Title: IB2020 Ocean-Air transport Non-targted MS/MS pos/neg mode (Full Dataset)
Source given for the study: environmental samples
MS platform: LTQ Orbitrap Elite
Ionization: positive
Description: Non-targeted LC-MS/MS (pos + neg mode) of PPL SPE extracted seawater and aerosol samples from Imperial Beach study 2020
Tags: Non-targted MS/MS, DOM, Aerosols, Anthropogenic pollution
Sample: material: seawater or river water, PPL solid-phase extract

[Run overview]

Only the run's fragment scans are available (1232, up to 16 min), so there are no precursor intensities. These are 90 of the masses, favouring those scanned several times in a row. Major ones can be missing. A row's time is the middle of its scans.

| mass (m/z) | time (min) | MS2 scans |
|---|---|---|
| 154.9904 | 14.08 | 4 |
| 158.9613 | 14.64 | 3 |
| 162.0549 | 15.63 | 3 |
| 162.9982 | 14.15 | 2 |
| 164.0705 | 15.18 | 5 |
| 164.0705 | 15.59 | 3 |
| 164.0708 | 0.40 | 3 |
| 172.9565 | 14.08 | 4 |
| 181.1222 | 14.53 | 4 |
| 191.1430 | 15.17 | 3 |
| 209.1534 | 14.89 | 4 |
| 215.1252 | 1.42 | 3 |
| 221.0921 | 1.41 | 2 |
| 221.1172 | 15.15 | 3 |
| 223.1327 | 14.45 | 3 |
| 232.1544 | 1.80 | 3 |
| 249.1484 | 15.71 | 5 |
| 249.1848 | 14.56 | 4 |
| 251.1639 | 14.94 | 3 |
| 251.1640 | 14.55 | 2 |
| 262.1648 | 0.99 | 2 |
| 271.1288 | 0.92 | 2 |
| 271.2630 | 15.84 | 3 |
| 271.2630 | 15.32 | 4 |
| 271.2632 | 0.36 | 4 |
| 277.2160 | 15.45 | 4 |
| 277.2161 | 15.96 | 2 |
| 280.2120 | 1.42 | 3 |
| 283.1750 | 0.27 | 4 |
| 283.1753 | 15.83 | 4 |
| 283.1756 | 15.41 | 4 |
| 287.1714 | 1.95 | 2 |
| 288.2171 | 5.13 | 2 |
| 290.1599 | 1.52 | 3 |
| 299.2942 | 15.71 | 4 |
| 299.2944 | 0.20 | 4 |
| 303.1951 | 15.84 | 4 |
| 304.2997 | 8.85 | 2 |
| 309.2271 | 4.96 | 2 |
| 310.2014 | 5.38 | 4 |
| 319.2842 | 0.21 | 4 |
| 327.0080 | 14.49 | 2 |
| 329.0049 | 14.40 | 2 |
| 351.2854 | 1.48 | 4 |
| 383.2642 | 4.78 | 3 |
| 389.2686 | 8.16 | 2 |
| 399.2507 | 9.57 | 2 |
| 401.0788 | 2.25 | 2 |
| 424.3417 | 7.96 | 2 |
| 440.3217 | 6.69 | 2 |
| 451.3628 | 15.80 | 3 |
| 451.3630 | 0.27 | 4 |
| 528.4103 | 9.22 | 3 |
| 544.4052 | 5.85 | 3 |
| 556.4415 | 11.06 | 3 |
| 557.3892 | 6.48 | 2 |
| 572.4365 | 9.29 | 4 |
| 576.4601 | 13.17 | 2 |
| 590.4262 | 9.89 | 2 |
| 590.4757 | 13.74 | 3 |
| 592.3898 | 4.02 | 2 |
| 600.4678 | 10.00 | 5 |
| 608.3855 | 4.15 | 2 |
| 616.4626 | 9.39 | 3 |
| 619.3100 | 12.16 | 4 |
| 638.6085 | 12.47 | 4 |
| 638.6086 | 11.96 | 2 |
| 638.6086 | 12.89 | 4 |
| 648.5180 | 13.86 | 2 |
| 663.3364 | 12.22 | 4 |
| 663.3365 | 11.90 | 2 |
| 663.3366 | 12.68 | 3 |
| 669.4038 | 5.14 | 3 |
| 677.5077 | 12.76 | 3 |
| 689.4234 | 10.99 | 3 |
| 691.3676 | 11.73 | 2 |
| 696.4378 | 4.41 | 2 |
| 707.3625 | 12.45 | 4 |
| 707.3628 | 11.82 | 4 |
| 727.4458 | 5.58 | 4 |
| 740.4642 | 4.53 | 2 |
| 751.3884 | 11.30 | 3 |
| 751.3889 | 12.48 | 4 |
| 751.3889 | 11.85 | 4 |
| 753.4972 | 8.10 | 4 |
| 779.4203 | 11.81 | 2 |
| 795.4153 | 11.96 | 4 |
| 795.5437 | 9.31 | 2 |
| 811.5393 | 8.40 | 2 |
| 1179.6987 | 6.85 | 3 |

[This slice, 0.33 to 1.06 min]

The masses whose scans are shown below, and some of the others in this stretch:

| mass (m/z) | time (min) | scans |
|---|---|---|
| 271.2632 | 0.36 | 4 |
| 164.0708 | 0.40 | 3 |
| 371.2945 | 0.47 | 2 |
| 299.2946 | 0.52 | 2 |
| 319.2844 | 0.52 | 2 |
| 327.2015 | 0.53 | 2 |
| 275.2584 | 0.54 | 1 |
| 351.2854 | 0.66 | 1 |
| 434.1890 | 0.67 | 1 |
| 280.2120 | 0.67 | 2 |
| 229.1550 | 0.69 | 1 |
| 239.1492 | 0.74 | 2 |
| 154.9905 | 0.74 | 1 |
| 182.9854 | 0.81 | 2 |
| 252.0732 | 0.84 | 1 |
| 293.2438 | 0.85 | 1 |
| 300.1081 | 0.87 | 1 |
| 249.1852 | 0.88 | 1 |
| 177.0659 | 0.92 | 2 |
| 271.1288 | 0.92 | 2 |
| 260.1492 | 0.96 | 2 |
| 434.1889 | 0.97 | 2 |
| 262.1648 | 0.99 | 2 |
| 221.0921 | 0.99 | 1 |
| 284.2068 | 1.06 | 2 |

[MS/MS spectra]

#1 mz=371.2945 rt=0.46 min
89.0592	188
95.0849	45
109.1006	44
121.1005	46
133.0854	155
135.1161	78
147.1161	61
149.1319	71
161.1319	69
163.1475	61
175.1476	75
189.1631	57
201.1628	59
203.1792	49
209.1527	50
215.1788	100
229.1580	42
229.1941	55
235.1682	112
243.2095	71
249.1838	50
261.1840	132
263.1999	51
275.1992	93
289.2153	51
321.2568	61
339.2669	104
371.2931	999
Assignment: [M+H-2H2O]+ of C25H42O4; probably Methyl Deoxycholate, COC(=O)CCC(C)C1CCC2C3CCC4CC(O)CCC4(C)C3CC(O)C12C or a near isomer. (p = 0.74).
Assigned peaks:
  95.0849 C7H11+
  109.1006 C8H13+
  121.1005 C9H13+
  135.1161 C10H15+
  147.1161 C11H15+
  149.1319 C11H17+
  161.1319 C12H17+
  163.1475 C12H19+
  175.1476 C13H19+
  189.1631 C14H21+
  201.1628 C15H21+
  203.1792 C15H23+
  209.1527 C13H21O2+
  215.1788 C16H23+
  229.1580 C16H21O+
  229.1941 C17H25+
  235.1682 C15H23O2+
  243.2095 C18H27+
  249.1838 C16H25O2+
  261.1840 C17H25O2+
  263.1999 C17H27O2+
  275.1992 C18H27O2+ (loss of C7H12)
  289.2153 C19H29O2+ (loss of C6H10)
  321.2568 C24H33+
  339.2669 C24H35O+ (loss of CH4O)
  371.2931 precursor
Ranked candidates for C25H42O4 [M+H-2H2O]+:
  Methyl Deoxycholate, COC(=O)CCC(C)C1CCC2C3CCC4CC(O)CCC4(C)C3CC(O)C12C 0.12
  COC(=O)CCC(C)C1CCC2C3C(O)CC4CC(O)CCC4(C)C3CCC12C 0.04
  something else 0.84

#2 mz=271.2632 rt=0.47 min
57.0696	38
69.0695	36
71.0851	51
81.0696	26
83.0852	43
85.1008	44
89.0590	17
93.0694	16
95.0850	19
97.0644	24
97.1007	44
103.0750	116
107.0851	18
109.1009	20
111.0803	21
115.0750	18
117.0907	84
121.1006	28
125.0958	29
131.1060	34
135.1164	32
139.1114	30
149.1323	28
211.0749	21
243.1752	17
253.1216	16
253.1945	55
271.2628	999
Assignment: C17H35O2+; most likely C17H34O2 as [M+H]+. No structure assigned. (p = 0.98).
Assigned peaks:
  57.0696 C4H9+
  69.0695 C5H9+
  71.0851 C5H11+
  81.0696 C6H9+
  83.0852 C6H11+
  85.1008 C6H13+
  93.0694 C7H9+
  95.0850 C7H11+
  97.0644 C6H9O+
  97.1007 C7H13+
  103.0750 C5H11O2+
  107.0851 C8H11+
  109.1009 C8H13+
  111.0803 C7H11O+
  115.0750 C6H11O2+
  117.0907 C6H13O2+
  121.1006 C9H13+
  125.0958 C8H13O+
  131.1060 C7H15O2+
  135.1164 C10H15+
  139.1114 C9H15O+
  149.1323 C11H17+
  271.2628 precursor
Ranked candidates for C17H34O2 [M+H]+:
  Methyl hexadecanoate, CCCCCCCCCCCCCCCC(=O)OC 0.13
  something else 0.87

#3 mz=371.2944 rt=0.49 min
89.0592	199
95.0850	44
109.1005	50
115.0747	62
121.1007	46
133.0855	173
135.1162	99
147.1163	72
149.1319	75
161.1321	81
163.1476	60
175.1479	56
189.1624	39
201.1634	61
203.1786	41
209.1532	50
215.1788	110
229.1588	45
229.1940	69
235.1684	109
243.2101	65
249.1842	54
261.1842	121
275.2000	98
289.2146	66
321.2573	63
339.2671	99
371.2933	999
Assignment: [M+H-2H2O]+ of C25H42O4; probably Methyl Deoxycholate, COC(=O)CCC(C)C1CCC2C3CCC4CC(O)CCC4(C)C3CC(O)C12C or a near isomer. (p = 0.74).
Assigned peaks:
  95.0850 C7H11+
  109.1005 C8H13+
  115.0747 C6H11O2+
  121.1007 C9H13+
  135.1162 C10H15+
  147.1163 C11H15+
  149.1319 C11H17+
  161.1321 C12H17+
  163.1476 C12H19+
  175.1479 C13H19+
  189.1624 C14H21+
  201.1634 C15H21+
  203.1786 C15H23+
  209.1532 C13H21O2+
  215.1788 C16H23+
  229.1940 C17H25+
  235.1684 C15H23O2+
  243.2101 C18H27+
  249.1842 C16H25O2+
  261.1842 C17H25O2+
  275.2000 C18H27O2+ (loss of C7H12)
  289.2146 C19H29O2+ (loss of C6H10)
  339.2671 C24H35O+ (loss of CH4O)
  371.2933 precursor
Ranked candidates for C25H42O4 [M+H-2H2O]+:
  Methyl Deoxycholate, COC(=O)CCC(C)C1CCC2C3CCC4CC(O)CCC4(C)C3CC(O)C12C 0.12
  COC(=O)CCC(C)C1CCC2C3C(O)CC4CC(O)CCC4(C)C3CCC12C 0.04
  something else 0.84

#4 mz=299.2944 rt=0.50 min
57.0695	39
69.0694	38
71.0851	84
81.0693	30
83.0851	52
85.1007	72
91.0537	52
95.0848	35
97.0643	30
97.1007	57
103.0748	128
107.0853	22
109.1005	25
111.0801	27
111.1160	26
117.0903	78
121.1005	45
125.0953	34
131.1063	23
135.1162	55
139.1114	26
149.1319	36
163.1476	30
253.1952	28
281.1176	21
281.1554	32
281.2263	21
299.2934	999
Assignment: [M+H]+ of C19H38O2; a weak lead is Methyl stearate, CCCCCCCCCCCCCCCCCC(=O)OC or something close to it. (p = 0.51).
Assigned peaks:
  57.0695 C4H9+
  69.0694 C5H9+
  71.0851 C5H11+
  81.0693 C6H9+
  83.0851 C6H11+
  85.1007 C6H13+
  95.0848 C7H11+
  97.0643 C6H9O+
  97.1007 C7H13+
  103.0748 C5H11O2+
  107.0853 C8H11+
  109.1005 C8H13+
  111.0801 C7H11O+
  111.1160 C8H15+
  117.0903 C6H13O2+
  121.1005 C9H13+
  125.0953 C8H13O+
  131.1063 C7H15O2+
  135.1162 C10H15+
  139.1114 C9H15O+
  149.1319 C11H17+
  163.1476 C12H19+
  299.2934 precursor
Ranked candidates for C19H38O2 [M+H]+:
  Methyl stearate, CCCCCCCCCCCCCCCCCC(=O)OC 0.26
  something else 0.74

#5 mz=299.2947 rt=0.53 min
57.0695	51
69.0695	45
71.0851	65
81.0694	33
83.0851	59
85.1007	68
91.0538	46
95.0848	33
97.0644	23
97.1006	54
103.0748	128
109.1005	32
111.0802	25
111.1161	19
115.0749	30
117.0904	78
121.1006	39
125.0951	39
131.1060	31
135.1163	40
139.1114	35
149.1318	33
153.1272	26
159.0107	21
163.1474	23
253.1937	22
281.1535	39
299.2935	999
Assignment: [M+H]+ of C19H38O2; a weak lead is Methyl stearate, CCCCCCCCCCCCCCCCCC(=O)OC or something close to it. (p = 0.51). Class: Fatty Acyls.
Assigned peaks:
  57.0695 C4H9+
  69.0695 C5H9+
  71.0851 C5H11+
  81.0694 C6H9+
  83.0851 C6H11+
  85.1007 C6H13+
  95.0848 C7H11+
  97.0644 C6H9O+
  97.1006 C7H13+
  103.0748 C5H11O2+
  109.1005 C8H13+
  111.0802 C7H11O+
  111.1161 C8H15+
  115.0749 C6H11O2+
  117.0904 C6H13O2+
  121.1006 C9H13+
  125.0951 C8H13O+
  131.1060 C7H15O2+
  135.1163 C10H15+
  139.1114 C9H15O+
  149.1318 C11H17+
  153.1272 C10H17O+
  163.1474 C12H19+
  299.2935 precursor
Ranked candidates for C19H38O2 [M+H]+:
  Methyl stearate, CCCCCCCCCCCCCCCCCC(=O)OC 0.27
  something else 0.73

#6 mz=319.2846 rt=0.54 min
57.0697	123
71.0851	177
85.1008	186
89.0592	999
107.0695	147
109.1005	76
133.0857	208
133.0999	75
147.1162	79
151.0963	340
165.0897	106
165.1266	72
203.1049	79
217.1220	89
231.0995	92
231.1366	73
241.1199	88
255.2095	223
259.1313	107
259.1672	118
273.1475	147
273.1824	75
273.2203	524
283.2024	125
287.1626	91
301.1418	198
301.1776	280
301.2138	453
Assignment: [M+H]+ of C18H38O4; probably Triethylene Glycol Monododecyl Ether, CCCCCCCCCCCCOCCOCCOCCO or a near isomer.

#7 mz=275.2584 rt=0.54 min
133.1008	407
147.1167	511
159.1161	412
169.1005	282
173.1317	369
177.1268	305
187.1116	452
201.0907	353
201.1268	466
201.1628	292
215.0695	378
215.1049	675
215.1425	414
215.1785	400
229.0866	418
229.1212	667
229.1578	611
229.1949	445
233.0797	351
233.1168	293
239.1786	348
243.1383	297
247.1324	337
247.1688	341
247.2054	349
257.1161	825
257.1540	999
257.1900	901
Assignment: Best ion formula, uncertain: C16H35O3+. The call may need more than this one scan.

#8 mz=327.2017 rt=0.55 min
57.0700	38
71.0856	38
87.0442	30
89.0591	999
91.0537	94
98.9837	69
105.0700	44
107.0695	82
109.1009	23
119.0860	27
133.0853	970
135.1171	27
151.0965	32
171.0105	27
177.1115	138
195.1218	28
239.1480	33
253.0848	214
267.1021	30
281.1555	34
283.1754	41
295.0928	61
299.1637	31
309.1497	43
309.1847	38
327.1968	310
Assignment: [M+H]+ of C14H30O8; probably heptaethylene glycol, OCCOCCOCCOCCOCCOCCOCCO or a near isomer. (p = 0.82).
Assigned peaks:
  89.0591 C4H9O2+
  91.0537 C7H7+
  105.0700 C8H9+
  107.0695 C4H11O3+
  133.0853 C6H13O3+
  177.1115 C8H17O4+
  327.1968 precursor
Ranked candidates for C14H30O8 [M+H]+:
  heptaethylene glycol, OCCOCCOCCOCCOCCOCCOCCO 0.44
  something else 0.56

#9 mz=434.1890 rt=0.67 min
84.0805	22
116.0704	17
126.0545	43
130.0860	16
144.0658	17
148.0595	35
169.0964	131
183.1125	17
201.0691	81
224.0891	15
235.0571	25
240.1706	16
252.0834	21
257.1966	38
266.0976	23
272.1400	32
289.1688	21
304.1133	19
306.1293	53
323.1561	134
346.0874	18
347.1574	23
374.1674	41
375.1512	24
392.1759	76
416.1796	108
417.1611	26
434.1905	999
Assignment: Neutral losses: NH3 to 417.1611, C2H2O to 392.1759. Small ions: 169.0964 C8H13N2O2+, 148.0595 C5H10NO4+, 130.0860 C6H12NO2+, 126.0545 C6H8NO2+, 116.0704 C5H10NO2+, 84.0805 C5H10N+. No formula scored well. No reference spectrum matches.

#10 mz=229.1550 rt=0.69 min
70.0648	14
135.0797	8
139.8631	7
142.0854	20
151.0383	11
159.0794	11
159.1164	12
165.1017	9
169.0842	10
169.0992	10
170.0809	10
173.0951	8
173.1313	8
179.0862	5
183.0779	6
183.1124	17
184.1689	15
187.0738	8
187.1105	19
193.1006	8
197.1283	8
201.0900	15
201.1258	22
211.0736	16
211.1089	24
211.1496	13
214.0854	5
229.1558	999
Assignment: Neutral losses: CH4O to 197.1283, C2H6O to 183.1124, C3H9N to 170.0809. Small ions: 173.1313 C13H17+, 159.1164 C12H15+, 142.0854 C7H12NO2+, 135.0797 C9H11O+, 70.0648 C4H8N+. No formula scored well. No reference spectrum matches.

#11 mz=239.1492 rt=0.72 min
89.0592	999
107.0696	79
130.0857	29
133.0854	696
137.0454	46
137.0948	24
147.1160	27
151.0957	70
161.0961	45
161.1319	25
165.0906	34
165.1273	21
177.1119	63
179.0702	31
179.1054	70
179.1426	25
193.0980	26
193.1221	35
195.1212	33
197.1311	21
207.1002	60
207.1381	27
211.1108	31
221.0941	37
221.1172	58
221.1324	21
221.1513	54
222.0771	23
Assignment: Formula candidates: C10H23O6+ 0.63. The first would be C10H22O6 as [M+H]+. Under C10H23O6+: assigned ions: 177.1119 C8H17O4+, 151.0957 C6H15O4+, 133.0854 C6H13O3+, 107.0696 C4H11O3+, 89.0592 C4H9O2+. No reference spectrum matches.

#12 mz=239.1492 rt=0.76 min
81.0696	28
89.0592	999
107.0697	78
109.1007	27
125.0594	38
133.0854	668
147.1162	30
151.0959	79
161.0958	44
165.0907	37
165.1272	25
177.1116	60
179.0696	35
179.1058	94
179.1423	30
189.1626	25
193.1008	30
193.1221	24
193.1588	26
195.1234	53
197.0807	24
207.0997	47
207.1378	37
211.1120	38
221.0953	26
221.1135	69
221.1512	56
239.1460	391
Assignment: Tentatively pentaethylene glycol, OCCOCCOCCOCCOCCO (C10H22O6, [M+H]+). (p = 0.59).
Assigned peaks:
  89.0592 C4H9O2+
  107.0697 C4H11O3+
  133.0854 C6H13O3+
  151.0959 C6H15O4+ (loss of C4H8O2)
  177.1116 C8H17O4+ (loss of C2H6O2)
  239.1460 precursor
Ranked candidates for C10H22O6 [M+H]+:
  pentaethylene glycol, OCCOCCOCCOCCOCCO 0.59
  something else 0.41

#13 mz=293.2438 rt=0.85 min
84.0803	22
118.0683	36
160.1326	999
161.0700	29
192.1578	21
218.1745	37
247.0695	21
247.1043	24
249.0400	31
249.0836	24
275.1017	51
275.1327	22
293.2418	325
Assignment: [M+H]+ of C14H32N2O4, probably Edetol, CC(O)CN(CCN(CC(C)O)CC(C)O)CC(C)O. A better scan would help confirm this. (p = 0.88).
Assigned peaks:
  160.1326 C8H18NO2+ from *CCN(CC(C)O)CC(C)O
  293.2418 precursor
Ranked candidates for C14H32N2O4 [M+H]+:
  Edetol, CC(O)CN(CCN(CC(C)O)CC(C)O)CC(C)O 0.88
  something else 0.12

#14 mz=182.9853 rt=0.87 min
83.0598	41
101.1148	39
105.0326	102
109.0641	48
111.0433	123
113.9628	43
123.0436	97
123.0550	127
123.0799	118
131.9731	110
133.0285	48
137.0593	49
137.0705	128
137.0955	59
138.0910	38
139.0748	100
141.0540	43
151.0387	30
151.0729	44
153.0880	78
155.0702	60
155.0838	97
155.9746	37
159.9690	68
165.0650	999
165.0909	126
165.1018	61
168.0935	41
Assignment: Reads as iron adduct ion (FeC5H7N2O2+). A better scan would help confirm this. (p = 0.89)

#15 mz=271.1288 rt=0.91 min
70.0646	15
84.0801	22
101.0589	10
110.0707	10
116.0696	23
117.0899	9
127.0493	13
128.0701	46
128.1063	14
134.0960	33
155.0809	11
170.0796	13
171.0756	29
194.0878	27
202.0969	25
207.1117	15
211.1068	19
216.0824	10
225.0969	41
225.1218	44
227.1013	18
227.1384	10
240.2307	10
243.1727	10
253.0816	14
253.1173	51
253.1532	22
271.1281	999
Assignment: The ion is C12H19N2O5+. (p = 0.99).
Assigned peaks:
  70.0646 C4H8N+
  84.0801 C5H10N+
  101.0589 C5H9O2+
  116.0696 C5H10NO2+
  117.0899 C6H13O2+
  127.0493 C5H7N2O2+
  128.0701 C6H10NO2+
  128.1063 C7H14NO+
  134.0960 C9H12N+
  155.0809 C7H11N2O2+
  170.0796 C8H12NO3+
  171.0756 C7H11N2O3+
  207.1117 C11H15N2O2+ (loss of CH2O2 + H2O)
  211.1068 C10H15N2O3+ (loss of C2H4O2)
  225.1218 C11H17N2O3+ (loss of CH2O2)
  227.1013 C10H15N2O4+ (loss of C2H4O)
  227.1384 C11H19N2O3+ (loss of CO2)
  253.1173 C12H17N2O4+ (loss of H2O)
  271.1281 precursor

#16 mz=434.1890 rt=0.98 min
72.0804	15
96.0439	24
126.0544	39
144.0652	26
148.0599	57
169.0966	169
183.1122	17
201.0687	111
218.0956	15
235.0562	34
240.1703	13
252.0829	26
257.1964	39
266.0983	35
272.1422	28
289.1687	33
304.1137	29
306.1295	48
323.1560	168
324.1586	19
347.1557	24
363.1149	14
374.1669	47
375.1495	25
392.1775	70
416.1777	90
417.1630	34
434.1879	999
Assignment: C17H32N5O4S2+; most likely C17H31N5O4S2 as [M+H]+. No structure assigned. A better scan would help confirm this. (p = 0.81).
Assigned peaks:
  72.0804 C4H10N+
  96.0439 C5H6NO+
  126.0544 C6H8NO2+
  144.0652 C6H10NO3+
  148.0599 C5H10NO4+
  169.0966 C8H13N2O2+
  183.1122 C9H15N2O2+
  240.1703 C12H22N3O2+
  257.1964 C12H25N4O2+
  266.0983 C9H20N3O2S2+
  272.1422 C12H22N3O2S+
  289.1687 C12H25N4O2S+
  304.1137 C12H22N3O2S2+
  306.1295 C12H24N3O2S2+
  323.1560 C12H27N4O2S2+
  347.1557 C14H27N4O2S2+ (loss of C3H5NO2)
  363.1149 C13H23N4O4S2+ (loss of C4H9N)
  374.1669 C15H28N5O2S2+ (loss of C2H4O2)
  375.1495 C15H27N4O3S2+ (loss of C2H5NO)
  392.1775 C15H30N5O3S2+ (loss of C2H2O)
  416.1777 C17H30N5O3S2+ (loss of H2O)
  434.1879 precursor

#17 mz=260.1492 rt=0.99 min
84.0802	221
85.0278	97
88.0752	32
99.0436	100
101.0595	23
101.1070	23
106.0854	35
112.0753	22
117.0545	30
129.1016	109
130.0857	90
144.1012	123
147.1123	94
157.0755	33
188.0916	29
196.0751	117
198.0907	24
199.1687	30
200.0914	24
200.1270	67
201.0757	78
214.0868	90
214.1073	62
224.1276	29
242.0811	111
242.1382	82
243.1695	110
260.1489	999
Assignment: Level 3: CAR 5:1;O | C12H21NO5 | [M+H]+.
Assigned peaks:
  84.0802 C5H10N+
  85.0278 C4H5O2+
  88.0752 C4H10NO+
  99.0436 C5H7O2+
  101.0595 C5H9O2+
  106.0854 C4H12NO2+
  112.0753 C6H10NO+
  117.0545 C5H9O3+
  130.0857 C6H12NO2+
  144.1012 C7H14NO2+
  188.0916 C8H14NO4+ (loss of C4H8O)
  200.0914 C9H14NO4+ (loss of C3H8O)
  200.1270 C10H18NO3+ (loss of C2H4O2)
  201.0757 C9H13O5+ (loss of C3H9N)
  214.1073 C10H16NO4+ (loss of C2H6O)
  224.1276 C12H18NO3+ (loss of 2 H2O)
  242.1382 C12H20NO4+ (loss of H2O)
  260.1489 precursor

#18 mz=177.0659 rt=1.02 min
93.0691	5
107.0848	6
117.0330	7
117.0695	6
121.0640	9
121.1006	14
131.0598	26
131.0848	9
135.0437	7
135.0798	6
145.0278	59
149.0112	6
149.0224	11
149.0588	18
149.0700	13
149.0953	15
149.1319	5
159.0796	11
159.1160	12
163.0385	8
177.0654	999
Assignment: C9H9N2O2+; most likely C9H8N2O2 as [M+H]+. No structure assigned.

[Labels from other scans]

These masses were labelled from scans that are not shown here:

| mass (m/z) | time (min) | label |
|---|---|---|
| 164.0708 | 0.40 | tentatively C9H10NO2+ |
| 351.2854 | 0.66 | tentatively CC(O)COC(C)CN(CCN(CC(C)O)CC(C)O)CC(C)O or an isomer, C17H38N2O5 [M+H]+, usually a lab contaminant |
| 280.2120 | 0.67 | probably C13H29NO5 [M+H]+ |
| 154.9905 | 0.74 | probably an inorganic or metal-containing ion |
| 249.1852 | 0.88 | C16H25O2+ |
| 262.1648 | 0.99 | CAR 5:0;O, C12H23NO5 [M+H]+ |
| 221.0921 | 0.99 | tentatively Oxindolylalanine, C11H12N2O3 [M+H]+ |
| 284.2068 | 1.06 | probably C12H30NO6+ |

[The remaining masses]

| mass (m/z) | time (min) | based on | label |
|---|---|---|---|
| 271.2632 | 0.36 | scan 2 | probably C17H34O2 [M+H]+ |
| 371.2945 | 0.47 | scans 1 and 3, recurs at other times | likely Methyl Deoxycholate or an isomer, C25H42O4 [M+H-2H2O]+ (perhaps background, or a peak's tail) |
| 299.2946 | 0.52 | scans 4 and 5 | tentatively Methyl stearate or an isomer, C19H38O2 [M+H]+ |
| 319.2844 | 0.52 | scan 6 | likely Triethylene Glycol Monododecyl Ether or an isomer, C18H38O4 [M+H]+, usually a lab contaminant |
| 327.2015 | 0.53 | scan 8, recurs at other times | likely heptaethylene glycol or an isomer, C14H30O8 [M+H]+, usually a lab contaminant (perhaps background, or a peak's tail) |
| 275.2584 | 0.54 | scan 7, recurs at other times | tentatively C16H35O3+ (perhaps background, or a peak's tail) |
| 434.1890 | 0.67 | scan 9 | unknown |
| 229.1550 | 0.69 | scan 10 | unknown |
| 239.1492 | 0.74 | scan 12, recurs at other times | tentatively pentaethylene glycol, C10H22O6 [M+H]+, usually a lab contaminant (perhaps background, or a peak's tail) |
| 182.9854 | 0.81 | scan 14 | probably an iron adduct ion |
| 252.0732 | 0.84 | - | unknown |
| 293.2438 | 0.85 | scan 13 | likely Edetol, C14H32N2O4 [M+H]+, usually a lab contaminant |
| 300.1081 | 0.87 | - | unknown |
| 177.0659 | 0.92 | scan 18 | probably C9H8N2O2 [M+H]+ |
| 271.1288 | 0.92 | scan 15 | C12H19N2O5+ |
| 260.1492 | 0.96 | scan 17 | CAR 5:1;O, C12H21NO5 [M+H]+ |
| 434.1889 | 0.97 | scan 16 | probably C17H31N5O4S2 [M+H]+ |